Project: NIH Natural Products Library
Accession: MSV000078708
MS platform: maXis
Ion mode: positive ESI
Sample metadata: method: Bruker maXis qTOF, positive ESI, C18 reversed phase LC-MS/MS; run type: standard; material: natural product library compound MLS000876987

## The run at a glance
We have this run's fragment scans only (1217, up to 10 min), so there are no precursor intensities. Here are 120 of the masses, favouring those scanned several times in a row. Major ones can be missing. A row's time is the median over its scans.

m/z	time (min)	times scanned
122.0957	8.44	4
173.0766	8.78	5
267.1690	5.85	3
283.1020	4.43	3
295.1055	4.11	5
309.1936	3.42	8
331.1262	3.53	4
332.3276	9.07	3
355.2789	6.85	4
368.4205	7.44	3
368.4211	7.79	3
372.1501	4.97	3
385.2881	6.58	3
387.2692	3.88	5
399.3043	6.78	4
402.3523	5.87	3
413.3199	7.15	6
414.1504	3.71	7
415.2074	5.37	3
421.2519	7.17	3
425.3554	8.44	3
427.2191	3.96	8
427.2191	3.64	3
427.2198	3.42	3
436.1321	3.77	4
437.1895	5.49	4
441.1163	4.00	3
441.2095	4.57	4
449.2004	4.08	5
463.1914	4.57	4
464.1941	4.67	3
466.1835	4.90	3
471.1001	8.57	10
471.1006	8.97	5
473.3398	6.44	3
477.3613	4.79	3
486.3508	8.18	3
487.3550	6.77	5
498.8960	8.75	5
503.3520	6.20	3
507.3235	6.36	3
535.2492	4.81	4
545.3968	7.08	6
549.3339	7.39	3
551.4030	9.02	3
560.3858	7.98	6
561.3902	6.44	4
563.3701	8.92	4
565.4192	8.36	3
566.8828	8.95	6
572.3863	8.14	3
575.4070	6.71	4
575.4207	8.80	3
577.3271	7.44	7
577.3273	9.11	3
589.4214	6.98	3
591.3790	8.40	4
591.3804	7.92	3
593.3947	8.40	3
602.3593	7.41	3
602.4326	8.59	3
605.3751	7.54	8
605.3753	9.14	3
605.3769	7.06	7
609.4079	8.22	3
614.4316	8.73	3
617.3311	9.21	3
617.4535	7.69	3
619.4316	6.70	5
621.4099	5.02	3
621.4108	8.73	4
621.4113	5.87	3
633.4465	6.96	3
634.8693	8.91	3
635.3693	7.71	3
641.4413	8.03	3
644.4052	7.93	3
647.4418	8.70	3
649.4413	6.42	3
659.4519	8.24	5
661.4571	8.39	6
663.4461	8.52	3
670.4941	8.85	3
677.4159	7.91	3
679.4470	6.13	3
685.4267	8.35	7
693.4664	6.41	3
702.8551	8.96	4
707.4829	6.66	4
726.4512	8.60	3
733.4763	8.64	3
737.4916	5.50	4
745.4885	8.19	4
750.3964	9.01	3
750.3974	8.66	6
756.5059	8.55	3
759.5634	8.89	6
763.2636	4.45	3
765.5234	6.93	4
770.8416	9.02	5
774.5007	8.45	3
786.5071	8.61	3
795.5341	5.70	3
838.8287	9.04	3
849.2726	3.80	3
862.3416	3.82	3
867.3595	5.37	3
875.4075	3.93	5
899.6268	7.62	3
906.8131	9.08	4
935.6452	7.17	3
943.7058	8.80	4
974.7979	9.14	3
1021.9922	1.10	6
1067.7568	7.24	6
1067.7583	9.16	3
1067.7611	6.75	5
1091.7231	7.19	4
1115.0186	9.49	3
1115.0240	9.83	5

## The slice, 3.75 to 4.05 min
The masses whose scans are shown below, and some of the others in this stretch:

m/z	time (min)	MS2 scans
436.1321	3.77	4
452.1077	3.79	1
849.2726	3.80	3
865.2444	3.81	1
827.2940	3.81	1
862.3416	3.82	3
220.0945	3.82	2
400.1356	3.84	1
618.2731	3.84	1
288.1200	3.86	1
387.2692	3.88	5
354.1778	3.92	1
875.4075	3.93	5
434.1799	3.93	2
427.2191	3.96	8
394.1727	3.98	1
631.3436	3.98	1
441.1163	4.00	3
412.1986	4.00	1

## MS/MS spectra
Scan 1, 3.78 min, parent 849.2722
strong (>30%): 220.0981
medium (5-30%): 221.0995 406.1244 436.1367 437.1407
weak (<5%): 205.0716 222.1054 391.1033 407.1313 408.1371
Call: [2M+Na]+ of C22H23NO7; a weak lead is Noscapine, COc1ccc2c(c1OC)C(=O)OC2C1c2c(cc3c(c2OC)OCO3)CCN1C or something close to it. Another ion of the same compound would help confirm this.
Peaks: 220.0981 C12H14NO3+ | 205.0716 C8H13O6+

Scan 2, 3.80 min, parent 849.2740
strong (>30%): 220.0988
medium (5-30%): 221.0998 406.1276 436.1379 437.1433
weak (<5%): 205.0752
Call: [2M+Na]+ of C22H23NO7; probably Noscapine, COc1ccc2c(c1OC)C(=O)OC2C1c2c(cc3c(c2OC)OCO3)CCN1C or a near isomer. Another ion of the same compound would help confirm this.
Peaks: 220.0988 C12H14NO3+

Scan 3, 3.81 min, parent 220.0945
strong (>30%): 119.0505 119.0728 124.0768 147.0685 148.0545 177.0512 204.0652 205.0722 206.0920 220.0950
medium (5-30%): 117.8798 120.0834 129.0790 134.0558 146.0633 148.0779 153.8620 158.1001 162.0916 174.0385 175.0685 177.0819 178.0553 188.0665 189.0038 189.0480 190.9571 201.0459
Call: Composition C12H14NO3+; not identified further. May be an in-source fragment.

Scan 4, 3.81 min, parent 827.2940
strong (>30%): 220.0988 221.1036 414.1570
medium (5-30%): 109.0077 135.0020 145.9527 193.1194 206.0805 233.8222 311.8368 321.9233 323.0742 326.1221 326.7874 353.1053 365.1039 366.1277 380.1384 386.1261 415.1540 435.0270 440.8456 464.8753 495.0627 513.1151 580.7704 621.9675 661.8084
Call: Comes out with scan 2, and together they fit one molecule, C22H23NO7, as [2M+Na]+ there and [2M+H]+ here. [2M+H]+ of C22H23NO7; a weak lead is Noscapine, COc1ccc2c(c1OC)C(=O)OC2C1c2c(cc3c(c2OC)OCO3)CCN1C or something close to it. Another ion of the same compound would help confirm this.
Peaks: 220.0988 C12H14NO3+ | 206.0805 C11H12NO3+ | 193.1194 C7H17N2O4+

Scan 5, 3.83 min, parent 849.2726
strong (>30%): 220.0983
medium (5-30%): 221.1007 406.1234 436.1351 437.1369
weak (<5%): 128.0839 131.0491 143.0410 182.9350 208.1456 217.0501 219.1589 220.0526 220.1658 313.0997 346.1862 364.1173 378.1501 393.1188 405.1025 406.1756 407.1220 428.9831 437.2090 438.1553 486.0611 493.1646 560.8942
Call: [2M+Na]+ of C22H23NO7; probably Noscapine, COc1ccc2c(c1OC)C(=O)OC2C1c2c(cc3c(c2OC)OCO3)CCN1C or a near isomer. Another ion of the same compound would help confirm this.
Peaks: 220.0983 C12H14NO3+

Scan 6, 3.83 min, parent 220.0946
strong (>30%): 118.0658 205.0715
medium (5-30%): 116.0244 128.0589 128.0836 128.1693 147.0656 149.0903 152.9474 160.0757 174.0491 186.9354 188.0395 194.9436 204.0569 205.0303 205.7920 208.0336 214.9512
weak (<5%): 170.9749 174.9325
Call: Composition C12H14NO3+; not identified further. May be an in-source fragment.

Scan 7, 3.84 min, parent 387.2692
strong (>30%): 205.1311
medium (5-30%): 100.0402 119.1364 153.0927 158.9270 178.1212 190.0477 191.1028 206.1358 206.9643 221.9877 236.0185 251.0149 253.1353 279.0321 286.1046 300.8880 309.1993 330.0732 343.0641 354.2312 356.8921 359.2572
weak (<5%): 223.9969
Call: Best ion formula, uncertain: C20H36N4NaO2+. A better scan would help confirm this.
Peaks: 205.1311 C10H18N2NaO+ | 153.0927 C9H13O2+ | 100.0402 C4H6NO2+

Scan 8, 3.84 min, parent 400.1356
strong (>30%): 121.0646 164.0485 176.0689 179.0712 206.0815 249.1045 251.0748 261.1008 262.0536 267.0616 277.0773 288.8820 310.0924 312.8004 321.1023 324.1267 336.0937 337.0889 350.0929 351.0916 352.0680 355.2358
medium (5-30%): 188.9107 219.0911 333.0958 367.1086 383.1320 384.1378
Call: Formula candidates: C17H26N3O4S2+, score 0.10.

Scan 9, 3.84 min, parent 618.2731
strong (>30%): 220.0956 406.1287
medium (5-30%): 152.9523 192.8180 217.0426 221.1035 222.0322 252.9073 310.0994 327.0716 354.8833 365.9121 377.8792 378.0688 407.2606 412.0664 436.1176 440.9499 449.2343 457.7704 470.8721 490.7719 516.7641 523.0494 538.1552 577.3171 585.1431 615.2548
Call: Formula candidates: C28H44NO14+, score 0.10.

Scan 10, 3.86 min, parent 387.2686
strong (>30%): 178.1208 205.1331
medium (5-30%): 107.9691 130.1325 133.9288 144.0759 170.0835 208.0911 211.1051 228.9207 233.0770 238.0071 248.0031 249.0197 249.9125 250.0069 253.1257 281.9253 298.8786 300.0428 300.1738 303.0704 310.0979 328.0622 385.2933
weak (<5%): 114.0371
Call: Best ion formula, uncertain: C20H36N4NaO2+. A better scan would help confirm this. Much of the strong signal is not assigned to this ion.

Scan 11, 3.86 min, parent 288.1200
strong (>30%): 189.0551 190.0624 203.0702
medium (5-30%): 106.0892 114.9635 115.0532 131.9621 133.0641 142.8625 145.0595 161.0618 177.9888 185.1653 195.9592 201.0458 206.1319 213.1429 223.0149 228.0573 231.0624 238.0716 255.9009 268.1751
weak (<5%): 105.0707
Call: Best ion formula, uncertain: C16H18NO4+. A better scan would help confirm this.
Peaks: 203.0702 C12H11O3+ (loss of C4H7NO) | 189.0551 C11H9O3+ (loss of C5H9NO) | 161.0618 C10H9O2+ | 133.0641 C9H9O+ | 115.0532 C9H7+ | 105.0707 C8H9+

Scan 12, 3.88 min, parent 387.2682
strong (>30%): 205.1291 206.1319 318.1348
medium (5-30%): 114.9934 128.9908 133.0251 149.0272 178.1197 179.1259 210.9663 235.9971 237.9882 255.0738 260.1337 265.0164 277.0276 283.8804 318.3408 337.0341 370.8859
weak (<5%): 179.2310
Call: Best ion formula, uncertain: C20H36N4NaO2+. A better scan would help confirm this. Much of the strong signal is not assigned to this ion.

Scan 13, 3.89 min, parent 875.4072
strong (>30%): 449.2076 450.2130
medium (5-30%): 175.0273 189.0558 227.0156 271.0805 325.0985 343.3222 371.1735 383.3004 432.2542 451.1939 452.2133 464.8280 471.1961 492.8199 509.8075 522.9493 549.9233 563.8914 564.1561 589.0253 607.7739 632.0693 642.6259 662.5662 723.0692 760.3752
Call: Likely formula C24H30N2O5 ([2M+Na]+, ion C48H60N4NaO10+). Another ion of the same compound would help confirm this.
Peaks: 343.3222 C21H43O3+ | 189.0558 C11H9O3+

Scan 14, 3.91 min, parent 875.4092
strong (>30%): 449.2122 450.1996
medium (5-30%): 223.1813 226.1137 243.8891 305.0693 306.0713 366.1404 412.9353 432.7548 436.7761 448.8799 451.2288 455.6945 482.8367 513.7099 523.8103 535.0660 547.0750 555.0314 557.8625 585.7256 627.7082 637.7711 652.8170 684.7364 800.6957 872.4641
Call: Best ion formula, uncertain: C48H60N4NaO10+. Another ion of the same compound would help confirm this.

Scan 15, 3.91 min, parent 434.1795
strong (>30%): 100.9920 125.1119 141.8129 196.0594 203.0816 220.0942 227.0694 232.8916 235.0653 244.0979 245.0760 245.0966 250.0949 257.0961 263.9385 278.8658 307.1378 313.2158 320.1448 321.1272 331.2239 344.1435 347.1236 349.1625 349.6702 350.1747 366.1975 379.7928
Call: Best ion formula, uncertain: C23H26FN3NaO3+. Another ion of the same compound would help confirm this.
Peaks: 220.0942 C10H15NNaO3+

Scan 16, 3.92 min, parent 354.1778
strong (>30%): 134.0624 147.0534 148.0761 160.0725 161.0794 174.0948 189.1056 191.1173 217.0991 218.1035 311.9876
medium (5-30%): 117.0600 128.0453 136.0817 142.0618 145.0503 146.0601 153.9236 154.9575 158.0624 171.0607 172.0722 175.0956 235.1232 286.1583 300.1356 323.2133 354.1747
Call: [M+H]+ of C20H23N3O3; probably CCOc1ccc(NC(=O)N2CC3CC(C2)c2cccc(=O)n2C3)cc1 or a near isomer.
Chance of each structure for C20H23N3O3 [M+H]+: CCOc1ccc(NC(=O)N2CC3CC(C2)c2cccc(=O)n2C3)cc1: 23% | CCOc1ccccc1NC(=O)N1CC2CC(C1)c1cccc(=O)n1C2: 16% | none of these: 61%
Peaks: 300.1356 C16H18N3O3+ (loss of C4H6) | 286.1583 C16H20N3O2+ (loss of C4H4O) | 235.1232 C16H15N2+ | 217.0991 C12H13N2O2+ | 191.1173 C11H15N2O+ | 172.0722 C6H10N3O3+ | 160.0725 C5H10N3O3+ | 158.0624 C10H8NO+ | 148.0761 C9H10NO+ | 146.0601 C9H8NO+ | 142.0618 C5H8N3O2+ | 128.0453 C4H6N3O2+

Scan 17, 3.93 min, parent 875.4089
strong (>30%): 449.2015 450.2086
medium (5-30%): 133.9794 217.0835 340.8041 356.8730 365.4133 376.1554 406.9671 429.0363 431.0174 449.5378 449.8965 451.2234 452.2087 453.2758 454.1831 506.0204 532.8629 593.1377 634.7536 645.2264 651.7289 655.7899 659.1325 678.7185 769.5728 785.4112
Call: Likely formula C24H30N2O5 ([2M+Na]+, ion C48H60N4NaO10+). Class: Coumarins and derivatives. Another ion of the same compound would help confirm this.
Peaks: 593.1377 C32H26NaO10+

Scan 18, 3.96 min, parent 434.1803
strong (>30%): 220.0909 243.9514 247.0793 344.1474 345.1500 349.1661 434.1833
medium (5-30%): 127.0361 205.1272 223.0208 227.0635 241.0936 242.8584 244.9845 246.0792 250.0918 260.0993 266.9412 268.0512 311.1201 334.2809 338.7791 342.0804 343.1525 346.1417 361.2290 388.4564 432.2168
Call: Not annotated.

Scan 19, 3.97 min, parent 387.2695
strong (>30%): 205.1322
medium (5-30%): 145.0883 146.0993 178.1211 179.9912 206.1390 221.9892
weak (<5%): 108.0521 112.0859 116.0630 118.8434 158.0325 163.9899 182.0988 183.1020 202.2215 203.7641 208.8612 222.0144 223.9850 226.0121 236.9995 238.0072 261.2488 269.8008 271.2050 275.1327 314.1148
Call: Composition C20H36N4NaO2+; not identified further. A better scan would help confirm this.
Peaks: 182.0988 C13H12N+ | 158.0325 C6H5N3NaO+ | 108.0521 C3H7N3Na+

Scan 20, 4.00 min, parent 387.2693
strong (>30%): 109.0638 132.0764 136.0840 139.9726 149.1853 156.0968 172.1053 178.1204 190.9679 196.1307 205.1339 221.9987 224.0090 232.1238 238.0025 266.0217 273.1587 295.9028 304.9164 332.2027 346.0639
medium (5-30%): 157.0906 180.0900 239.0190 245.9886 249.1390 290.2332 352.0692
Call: Composition C20H36N4NaO2+; not identified further. A better scan would help confirm this. Much of the strong signal is not assigned to this ion.

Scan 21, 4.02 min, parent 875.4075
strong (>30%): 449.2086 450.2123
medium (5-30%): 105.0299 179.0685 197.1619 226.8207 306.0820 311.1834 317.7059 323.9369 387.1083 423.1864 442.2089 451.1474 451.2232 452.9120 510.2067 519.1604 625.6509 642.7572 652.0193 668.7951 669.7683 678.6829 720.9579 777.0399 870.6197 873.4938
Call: Likely formula C24H30N2O5 ([2M+Na]+, ion C48H60N4NaO10+). Another ion of the same compound would help confirm this.
Peaks: 197.1619 C9H22N2NaO+

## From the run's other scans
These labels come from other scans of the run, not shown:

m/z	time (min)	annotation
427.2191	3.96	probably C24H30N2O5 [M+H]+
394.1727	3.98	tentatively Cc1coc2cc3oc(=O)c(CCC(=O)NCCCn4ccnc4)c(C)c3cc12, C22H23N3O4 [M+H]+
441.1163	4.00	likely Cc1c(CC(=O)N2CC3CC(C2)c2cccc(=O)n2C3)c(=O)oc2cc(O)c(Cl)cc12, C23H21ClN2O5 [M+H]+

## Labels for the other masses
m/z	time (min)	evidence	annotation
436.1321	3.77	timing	probably [M+Na]+ of the molecule that gives 849.2726 (likely Noscapine or an isomer)
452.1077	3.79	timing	probably [M+K]+ of the molecule that gives 849.2726 (likely Noscapine or an isomer)
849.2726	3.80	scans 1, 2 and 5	likely Noscapine or an isomer, C22H23NO7 [2M+Na]+
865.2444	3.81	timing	probably [2M+K]+ of the molecule that gives 849.2726 (likely Noscapine or an isomer)
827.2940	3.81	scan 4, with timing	probably [2M+H]+ of the molecule that gives 849.2726 (likely Noscapine or an isomer)
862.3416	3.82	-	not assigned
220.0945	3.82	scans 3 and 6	probably C12H14NO3+
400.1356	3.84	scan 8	not assigned
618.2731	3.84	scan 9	not assigned
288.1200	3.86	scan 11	tentatively C16H18NO4+
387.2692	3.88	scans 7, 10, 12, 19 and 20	tentatively C20H36N4NaO2+
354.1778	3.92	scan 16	likely CCOc1ccc(NC(=O)N2CC3CC(C2)c2cccc(=O)n2C3)cc1 or an isomer, C20H23N3O3 [M+H]+
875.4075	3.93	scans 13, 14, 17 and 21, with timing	probably [2M+Na]+ of the molecule that gives 427.2191 (C24H30N2O5)
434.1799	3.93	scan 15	tentatively C23H26FN3NaO3+
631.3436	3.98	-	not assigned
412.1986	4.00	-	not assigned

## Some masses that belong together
- At 3.80 min, 5 masses probably come from one molecule, likely Noscapine or an isomer (C22H23NO7): 849.2726 [2M+Na]+, 436.1321 [M+Na]+, 452.1077 [M+K]+, 827.2940 [2M+H]+ and 865.2444 [2M+K]+.
- At 3.96 min, 2 masses probably come from one molecule, C24H30N2O5: 427.2191 [M+H]+ and 875.4075 [2M+Na]+.